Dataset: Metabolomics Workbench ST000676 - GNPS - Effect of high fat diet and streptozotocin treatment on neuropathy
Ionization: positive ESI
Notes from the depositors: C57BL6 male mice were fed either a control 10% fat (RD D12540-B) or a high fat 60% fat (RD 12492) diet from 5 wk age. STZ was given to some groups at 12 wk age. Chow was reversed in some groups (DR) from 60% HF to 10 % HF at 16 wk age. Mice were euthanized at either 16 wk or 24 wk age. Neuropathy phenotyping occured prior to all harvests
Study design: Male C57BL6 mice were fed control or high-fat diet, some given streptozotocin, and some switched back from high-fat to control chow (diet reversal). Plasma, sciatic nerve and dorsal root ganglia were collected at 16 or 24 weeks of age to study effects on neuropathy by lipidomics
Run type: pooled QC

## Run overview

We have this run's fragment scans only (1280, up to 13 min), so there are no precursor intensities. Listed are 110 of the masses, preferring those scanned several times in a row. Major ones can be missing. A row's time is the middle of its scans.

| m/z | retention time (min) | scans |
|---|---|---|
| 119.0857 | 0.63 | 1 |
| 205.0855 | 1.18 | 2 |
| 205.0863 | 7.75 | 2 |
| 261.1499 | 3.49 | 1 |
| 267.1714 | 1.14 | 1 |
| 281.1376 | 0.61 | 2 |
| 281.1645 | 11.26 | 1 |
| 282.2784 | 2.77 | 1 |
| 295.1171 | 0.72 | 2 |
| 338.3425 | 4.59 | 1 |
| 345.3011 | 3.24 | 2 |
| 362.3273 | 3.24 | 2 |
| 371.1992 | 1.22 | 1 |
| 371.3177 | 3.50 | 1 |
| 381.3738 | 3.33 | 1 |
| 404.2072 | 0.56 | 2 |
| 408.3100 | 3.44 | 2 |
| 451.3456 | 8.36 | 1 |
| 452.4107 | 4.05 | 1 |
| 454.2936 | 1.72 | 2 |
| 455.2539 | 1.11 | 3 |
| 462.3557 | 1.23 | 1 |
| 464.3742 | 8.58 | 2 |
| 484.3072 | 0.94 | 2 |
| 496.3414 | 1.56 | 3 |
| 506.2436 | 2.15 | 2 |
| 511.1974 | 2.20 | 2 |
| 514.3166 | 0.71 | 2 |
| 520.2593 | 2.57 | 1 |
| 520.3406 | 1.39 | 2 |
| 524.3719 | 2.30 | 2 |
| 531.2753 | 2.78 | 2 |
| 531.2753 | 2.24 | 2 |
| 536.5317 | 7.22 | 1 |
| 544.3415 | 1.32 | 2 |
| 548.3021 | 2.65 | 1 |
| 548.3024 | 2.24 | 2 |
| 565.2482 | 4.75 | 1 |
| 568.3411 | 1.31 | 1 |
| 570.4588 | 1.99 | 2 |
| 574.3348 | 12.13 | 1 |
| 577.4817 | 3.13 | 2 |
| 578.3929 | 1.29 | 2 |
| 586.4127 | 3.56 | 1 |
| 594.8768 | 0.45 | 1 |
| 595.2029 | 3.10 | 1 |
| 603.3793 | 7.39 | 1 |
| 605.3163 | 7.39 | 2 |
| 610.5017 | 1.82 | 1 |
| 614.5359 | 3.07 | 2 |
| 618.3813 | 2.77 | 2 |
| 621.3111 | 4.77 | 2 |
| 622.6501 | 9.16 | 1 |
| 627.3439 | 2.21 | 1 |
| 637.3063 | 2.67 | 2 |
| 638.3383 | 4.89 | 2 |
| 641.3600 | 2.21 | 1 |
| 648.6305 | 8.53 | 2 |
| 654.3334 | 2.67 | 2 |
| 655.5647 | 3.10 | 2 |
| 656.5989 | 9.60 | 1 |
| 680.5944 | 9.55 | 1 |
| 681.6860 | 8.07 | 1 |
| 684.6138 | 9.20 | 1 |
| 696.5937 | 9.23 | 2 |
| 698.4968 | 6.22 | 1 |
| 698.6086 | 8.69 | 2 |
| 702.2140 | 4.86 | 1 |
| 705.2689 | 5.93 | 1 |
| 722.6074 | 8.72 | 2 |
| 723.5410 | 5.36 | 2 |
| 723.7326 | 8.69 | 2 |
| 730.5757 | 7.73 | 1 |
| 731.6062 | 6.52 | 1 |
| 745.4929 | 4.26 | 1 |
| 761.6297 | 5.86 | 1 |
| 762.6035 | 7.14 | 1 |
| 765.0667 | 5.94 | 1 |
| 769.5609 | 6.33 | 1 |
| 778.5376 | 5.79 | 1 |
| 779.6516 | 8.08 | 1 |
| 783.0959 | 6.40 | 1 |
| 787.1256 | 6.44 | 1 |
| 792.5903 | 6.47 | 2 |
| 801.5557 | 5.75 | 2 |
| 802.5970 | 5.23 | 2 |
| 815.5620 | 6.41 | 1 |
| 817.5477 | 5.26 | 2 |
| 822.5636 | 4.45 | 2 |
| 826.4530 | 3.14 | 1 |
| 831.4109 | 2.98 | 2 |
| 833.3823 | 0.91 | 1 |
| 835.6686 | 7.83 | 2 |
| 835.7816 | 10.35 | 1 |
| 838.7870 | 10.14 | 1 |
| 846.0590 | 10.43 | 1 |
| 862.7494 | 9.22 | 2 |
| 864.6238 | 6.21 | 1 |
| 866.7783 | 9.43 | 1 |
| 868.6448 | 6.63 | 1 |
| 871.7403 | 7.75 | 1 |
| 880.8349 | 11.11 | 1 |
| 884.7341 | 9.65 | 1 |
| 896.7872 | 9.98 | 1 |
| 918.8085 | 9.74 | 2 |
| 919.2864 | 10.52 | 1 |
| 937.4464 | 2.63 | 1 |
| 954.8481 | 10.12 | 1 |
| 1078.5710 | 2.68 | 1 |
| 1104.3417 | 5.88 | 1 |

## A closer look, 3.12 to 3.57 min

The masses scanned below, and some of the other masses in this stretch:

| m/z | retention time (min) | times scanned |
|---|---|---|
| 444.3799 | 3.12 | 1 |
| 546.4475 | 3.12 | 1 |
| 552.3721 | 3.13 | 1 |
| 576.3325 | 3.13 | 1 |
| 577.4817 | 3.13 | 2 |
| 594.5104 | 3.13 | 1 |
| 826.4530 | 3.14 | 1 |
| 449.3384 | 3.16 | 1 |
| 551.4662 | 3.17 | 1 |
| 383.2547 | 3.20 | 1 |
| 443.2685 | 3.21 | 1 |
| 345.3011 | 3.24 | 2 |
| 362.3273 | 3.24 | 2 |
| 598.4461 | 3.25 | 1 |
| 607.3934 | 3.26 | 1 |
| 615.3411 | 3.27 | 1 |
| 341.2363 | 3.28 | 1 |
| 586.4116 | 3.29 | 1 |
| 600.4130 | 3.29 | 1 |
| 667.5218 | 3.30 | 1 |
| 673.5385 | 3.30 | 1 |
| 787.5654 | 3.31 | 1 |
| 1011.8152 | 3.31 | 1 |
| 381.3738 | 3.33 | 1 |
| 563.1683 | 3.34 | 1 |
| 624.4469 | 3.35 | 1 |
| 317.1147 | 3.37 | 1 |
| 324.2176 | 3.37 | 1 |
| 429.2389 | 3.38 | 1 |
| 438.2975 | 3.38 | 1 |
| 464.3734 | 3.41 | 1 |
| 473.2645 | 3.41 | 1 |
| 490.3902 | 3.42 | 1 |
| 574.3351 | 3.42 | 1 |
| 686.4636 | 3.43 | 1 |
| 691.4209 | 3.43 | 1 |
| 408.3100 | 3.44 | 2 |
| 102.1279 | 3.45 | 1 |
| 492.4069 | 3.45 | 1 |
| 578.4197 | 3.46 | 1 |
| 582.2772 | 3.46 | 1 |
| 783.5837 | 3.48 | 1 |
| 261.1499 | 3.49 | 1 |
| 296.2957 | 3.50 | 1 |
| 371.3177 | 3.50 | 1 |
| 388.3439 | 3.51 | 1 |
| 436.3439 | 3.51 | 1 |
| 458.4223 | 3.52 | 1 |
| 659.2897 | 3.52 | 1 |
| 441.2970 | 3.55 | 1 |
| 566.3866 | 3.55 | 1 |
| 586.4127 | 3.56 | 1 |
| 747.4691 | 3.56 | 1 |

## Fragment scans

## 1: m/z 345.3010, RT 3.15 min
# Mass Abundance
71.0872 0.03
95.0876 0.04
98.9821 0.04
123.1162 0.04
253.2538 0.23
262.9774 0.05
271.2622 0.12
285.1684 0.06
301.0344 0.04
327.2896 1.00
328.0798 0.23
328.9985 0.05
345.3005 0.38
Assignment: Composition C20H41O4+; not identified further. This scan alone may not settle the call.
Assigned peaks:
123.1162 C9H15+
253.2538 C17H33O+
271.2622 C17H35O2+
327.2896 C20H39O3+
345.3005 precursor

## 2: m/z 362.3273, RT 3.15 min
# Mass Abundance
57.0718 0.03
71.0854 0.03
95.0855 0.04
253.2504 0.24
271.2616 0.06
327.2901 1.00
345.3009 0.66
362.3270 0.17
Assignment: Likely the lipid MG 17:0 (C20H40O4, [M+NH4]+).
Assigned peaks:
271.2616 C17H35O2+
327.2901 C20H39O3+
345.3009 C20H41O4+
362.3270 precursor

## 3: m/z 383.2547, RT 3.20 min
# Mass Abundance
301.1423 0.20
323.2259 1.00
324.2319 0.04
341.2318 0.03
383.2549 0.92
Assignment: Appears at about the same time as scan 2, and together they fit one molecule, C20H40O4, as [M+NH4]+ there and [M+K]+ here. The ion is then C20H40KO4+.

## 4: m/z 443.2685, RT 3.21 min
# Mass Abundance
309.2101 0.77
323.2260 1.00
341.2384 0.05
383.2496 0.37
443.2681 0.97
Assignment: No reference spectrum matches. Ranked ion formulas (unconfirmed): C20H45O6P2+ 0.61. Top candidate: [M+H]+ of C20H44O6P2. Under C20H45O6P2+: fragment formulas: 383.2496 C18H41O4P2+, 341.2384 C16H39O3P2+.

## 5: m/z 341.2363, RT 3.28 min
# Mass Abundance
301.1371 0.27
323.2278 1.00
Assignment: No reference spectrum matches. Ranked ion formulas (unconfirmed): C17H33N4OS+ 0.38.

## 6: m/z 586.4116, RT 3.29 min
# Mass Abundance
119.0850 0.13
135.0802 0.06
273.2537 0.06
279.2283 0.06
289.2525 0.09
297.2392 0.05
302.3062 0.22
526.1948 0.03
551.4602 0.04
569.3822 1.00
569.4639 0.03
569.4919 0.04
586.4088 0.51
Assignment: Formula C33H57NO6 ([M+Na]+), rings plus double bonds: 6. No structure assigned.
Assigned peaks:
119.0850 C9H11+
135.0802 C9H11O+
279.2283 C16H32NaO2+
289.2525 C20H33O+
297.2392 C16H34NaO3+
302.3062 C18H40NO2+
569.3822 C33H54NaO6+
586.4088 precursor

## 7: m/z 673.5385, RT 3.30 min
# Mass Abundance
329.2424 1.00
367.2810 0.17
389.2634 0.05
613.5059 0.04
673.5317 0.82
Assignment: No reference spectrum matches. Ranked ion formulas (unconfirmed): C37H73N2O8+ 0.17.

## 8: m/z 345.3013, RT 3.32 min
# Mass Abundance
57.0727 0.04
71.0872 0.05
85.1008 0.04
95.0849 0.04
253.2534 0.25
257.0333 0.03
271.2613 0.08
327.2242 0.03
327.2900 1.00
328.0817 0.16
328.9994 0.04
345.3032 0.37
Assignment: Appears at about the same time as scan 2, and the two masses fit one molecule, C20H40O4, as [M+NH4]+ there and [M+H]+ here. Tentatively the lipid MG 17:0 (C20H40O4, [M+H]+).
Assigned peaks:
95.0849 C7H11+
253.2534 C17H33O+
271.2613 C17H35O2+
327.2900 C20H39O3+
345.3032 precursor

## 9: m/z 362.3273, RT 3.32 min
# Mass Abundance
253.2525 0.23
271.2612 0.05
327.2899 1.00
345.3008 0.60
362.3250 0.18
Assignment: Likely the lipid MG 17:0 (C20H40O4, [M+NH4]+).
Assigned peaks:
253.2525 C17H33O+
271.2612 C17H35O2+
327.2899 C20H39O3+
345.3008 C20H41O4+
362.3250 precursor

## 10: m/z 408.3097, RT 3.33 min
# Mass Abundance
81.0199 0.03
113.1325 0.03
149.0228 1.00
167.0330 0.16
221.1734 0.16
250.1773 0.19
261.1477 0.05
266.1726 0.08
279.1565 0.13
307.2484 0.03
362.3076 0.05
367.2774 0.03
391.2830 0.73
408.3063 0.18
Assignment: C24H42NO4+; most likely C24H38O4 as [M+NH4]+. No structure assigned.
Assigned peaks:
149.0228 C8H5O3+
167.0330 C8H7O4+
221.1734 C11H25O4+
391.2830 C24H39O4+
408.3063 precursor

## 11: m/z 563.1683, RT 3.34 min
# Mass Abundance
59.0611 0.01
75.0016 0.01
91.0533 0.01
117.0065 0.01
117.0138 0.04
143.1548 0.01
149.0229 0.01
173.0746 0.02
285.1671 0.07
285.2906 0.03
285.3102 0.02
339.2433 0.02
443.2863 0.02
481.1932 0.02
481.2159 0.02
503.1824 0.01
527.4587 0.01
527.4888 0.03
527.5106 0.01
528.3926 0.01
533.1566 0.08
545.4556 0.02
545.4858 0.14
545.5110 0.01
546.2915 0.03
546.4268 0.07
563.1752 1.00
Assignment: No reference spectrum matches. Formula: undetermined. Precursor loses CH2O to 533.1566. Small ions: 59.0611 C2H7N2+.

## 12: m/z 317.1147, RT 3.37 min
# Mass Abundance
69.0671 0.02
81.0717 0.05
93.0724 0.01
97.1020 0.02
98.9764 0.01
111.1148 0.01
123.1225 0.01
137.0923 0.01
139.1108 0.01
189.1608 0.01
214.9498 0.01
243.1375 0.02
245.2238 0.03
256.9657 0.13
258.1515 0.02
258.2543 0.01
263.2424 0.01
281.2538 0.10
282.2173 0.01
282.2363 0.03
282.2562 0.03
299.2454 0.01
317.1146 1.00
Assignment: Best ion formula, uncertain: C16H22KO4+. Another ion of the same compound would help confirm this.

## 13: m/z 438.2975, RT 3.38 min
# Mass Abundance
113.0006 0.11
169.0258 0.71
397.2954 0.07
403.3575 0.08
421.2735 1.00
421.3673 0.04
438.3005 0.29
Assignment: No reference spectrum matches. Ranked ion formulas (unconfirmed): C21H45NO6P+ 0.72. Under C21H45NO6P+: assigned product ions: 421.2735 C21H42O6P+, 169.0258 C4H10O5P+, 113.0006 CH6O4P+.

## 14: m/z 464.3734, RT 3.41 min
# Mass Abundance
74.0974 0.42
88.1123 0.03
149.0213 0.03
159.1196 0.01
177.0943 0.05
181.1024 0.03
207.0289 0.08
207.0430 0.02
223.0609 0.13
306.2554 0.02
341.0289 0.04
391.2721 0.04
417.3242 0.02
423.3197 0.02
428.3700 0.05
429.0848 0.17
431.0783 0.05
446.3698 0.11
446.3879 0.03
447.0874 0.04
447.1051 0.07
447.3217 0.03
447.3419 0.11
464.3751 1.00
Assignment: Best ion formula, uncertain: C28H50NO4+. This scan alone may not settle the call.

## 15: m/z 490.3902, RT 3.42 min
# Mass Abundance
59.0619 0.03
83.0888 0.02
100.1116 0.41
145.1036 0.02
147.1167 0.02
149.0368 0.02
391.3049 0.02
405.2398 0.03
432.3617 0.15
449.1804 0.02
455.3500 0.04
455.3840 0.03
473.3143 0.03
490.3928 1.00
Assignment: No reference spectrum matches. Ranked ion formulas (unconfirmed): C30H52NO4+ 0.56. Top candidate: [M+H]+ of C30H51NO4. Under C30H52NO4+: fragments: 455.3500 C30H47O3+, 147.1167 C11H15+, 100.1116 C6H14N+.

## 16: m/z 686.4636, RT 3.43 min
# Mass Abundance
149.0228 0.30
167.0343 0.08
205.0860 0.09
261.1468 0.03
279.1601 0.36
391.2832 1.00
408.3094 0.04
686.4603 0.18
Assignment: Best ion formula, uncertain: C40H64NO8+. Another ion of the same compound would help confirm this.
Assigned peaks:
149.0228 C8H5O3+
167.0343 C8H7O4+
205.0860 C12H13O3+
279.1601 C16H23O4+
391.2832 C24H39O4+
408.3094 C24H42NO4+
686.4603 precursor

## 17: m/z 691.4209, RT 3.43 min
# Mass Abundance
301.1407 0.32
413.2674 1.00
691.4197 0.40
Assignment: Best ion formula, uncertain: C40H60NaO8+. This scan alone may not settle the call.
Assigned peaks:
301.1407 C16H22NaO4+
691.4197 precursor

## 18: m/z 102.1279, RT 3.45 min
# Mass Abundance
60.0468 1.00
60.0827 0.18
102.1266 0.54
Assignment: Best ion formula, uncertain: C6H16N+.

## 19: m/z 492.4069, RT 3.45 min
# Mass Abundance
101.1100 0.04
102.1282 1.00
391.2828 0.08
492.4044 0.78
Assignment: Best ion formula, uncertain: C30H54NO4+.
Assigned peaks:
391.2828 C24H39O4+
492.4044 precursor

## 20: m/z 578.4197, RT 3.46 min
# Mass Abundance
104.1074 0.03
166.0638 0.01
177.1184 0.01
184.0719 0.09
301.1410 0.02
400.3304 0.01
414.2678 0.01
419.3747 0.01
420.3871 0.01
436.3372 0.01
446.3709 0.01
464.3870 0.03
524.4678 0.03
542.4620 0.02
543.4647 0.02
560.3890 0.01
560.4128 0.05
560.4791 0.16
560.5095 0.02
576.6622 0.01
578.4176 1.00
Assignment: lysophosphatidylcholine; LPC 22:1; C30H60NO7P; [M+H]+. The chain is known only by its carbons and double bonds.
Assigned peaks:
104.1074 C5H14NO+
301.1410 C11H26O7P+
464.3870 C25H55NO4P+
578.4176 precursor

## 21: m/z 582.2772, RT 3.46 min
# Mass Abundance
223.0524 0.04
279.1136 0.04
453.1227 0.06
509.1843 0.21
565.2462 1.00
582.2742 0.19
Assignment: Best ion formula, uncertain: C29H46NO7P2+.
Assigned peaks:
223.0524 C11H12O3P+
453.1227 C21H27O7P2+
509.1843 C25H35O7P2+
565.2462 C29H43O7P2+
582.2742 precursor

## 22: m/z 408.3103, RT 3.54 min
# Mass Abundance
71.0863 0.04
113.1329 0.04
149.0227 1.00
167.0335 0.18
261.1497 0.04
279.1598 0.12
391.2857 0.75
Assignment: C24H42NO4+; most likely C24H38O4 as [M+NH4]+. No structure assigned. Likely class: Benzene and substituted derivatives.
Assigned peaks:
71.0863 C5H11+
113.1329 C8H17+
149.0227 C8H5O3+
167.0335 C8H7O4+
279.1598 C16H23O4+
391.2857 C24H39O4+

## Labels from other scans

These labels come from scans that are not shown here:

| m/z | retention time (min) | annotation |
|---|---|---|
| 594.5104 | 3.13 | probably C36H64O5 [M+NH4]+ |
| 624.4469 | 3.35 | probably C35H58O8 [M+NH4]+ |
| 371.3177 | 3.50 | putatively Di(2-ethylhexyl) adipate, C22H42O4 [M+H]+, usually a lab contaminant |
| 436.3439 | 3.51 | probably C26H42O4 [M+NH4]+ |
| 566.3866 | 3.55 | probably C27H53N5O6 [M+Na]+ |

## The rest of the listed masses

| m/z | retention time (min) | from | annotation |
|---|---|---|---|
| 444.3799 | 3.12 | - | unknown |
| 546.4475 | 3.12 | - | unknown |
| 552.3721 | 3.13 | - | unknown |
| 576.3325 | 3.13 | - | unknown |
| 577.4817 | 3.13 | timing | probably [M+H]+ of the molecule that gives 594.5104 (C36H64O5) |
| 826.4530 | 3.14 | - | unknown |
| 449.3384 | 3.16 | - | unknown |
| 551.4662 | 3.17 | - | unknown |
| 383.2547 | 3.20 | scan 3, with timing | probably [M+K]+ of the molecule that gives 362.3273 (likely MG 17:0) |
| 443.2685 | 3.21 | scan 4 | unknown |
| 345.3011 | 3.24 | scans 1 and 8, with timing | probably [M+H]+ of the molecule that gives 362.3273 (likely MG 17:0) |
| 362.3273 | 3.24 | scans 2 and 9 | likely MG 17:0, C20H40O4 [M+NH4]+ |
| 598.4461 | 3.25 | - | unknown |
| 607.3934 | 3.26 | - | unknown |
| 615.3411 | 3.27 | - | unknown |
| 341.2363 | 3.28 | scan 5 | unknown |
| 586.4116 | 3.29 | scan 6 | probably C33H57NO6 [M+Na]+ |
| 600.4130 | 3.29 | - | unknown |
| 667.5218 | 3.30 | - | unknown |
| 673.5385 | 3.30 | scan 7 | unknown |
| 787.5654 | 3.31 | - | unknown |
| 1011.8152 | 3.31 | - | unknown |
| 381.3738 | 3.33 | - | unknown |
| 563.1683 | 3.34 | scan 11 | unknown |
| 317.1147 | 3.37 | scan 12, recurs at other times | tentatively C16H22KO4+ (perhaps background, or a peak's tail) |
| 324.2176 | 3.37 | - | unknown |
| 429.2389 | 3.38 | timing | probably [M+K]+ of the molecule that gives 408.3100 (C24H38O4) |
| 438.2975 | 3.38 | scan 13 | unknown |
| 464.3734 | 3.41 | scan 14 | tentatively C28H50NO4+ |
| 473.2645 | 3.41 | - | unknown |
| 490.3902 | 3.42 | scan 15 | unknown |
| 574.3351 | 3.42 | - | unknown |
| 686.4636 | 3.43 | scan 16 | tentatively C40H64NO8+ |
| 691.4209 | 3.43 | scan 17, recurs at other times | tentatively C40H60NaO8+ (perhaps background, or a peak's tail) |
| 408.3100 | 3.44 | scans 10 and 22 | probably C24H38O4 [M+NH4]+ |
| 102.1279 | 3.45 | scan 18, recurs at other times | tentatively C6H16N+ (perhaps background, or a peak's tail) |
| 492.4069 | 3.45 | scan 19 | tentatively C30H54NO4+ |
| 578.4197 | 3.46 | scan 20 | LPC 22:1, C30H60NO7P [M+H]+ |
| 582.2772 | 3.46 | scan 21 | tentatively C29H46NO7P2+ |
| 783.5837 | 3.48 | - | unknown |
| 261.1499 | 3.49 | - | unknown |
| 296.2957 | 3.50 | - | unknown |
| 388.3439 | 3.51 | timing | probably [M+NH4]+ of the molecule that gives 371.3177 (putatively Di(2-ethylhexyl) adipate), usually a lab contaminant |
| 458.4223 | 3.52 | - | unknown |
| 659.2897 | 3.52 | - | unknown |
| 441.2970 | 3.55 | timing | probably [M+Na]+ of the molecule that gives 436.3439 (C26H42O4) |
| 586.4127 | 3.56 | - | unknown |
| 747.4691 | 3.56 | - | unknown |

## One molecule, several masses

- At 3.13 min, 2 masses probably come from one molecule, C36H64O5: 594.5104 [M+NH4]+ and 577.4817 [M+H]+.
- At 3.24 min, 3 masses probably come from one molecule, likely MG 17:0 (C20H40O4): 362.3273 [M+NH4]+, 345.3011 [M+H]+ and 383.2547 [M+K]+.
- At 3.44 min, 2 masses probably come from one molecule, C24H38O4: 408.3100 [M+NH4]+ and 429.2389 [M+K]+.
- At 3.50 min, 2 masses probably come from one molecule, putatively Di(2-ethylhexyl) adipate (C22H42O4), usually a lab contaminant: 371.3177 [M+H]+ and 388.3439 [M+NH4]+.
- At 3.51 min, 2 masses probably come from one molecule, C26H42O4: 436.3439 [M+NH4]+ and 441.2970 [M+Na]+.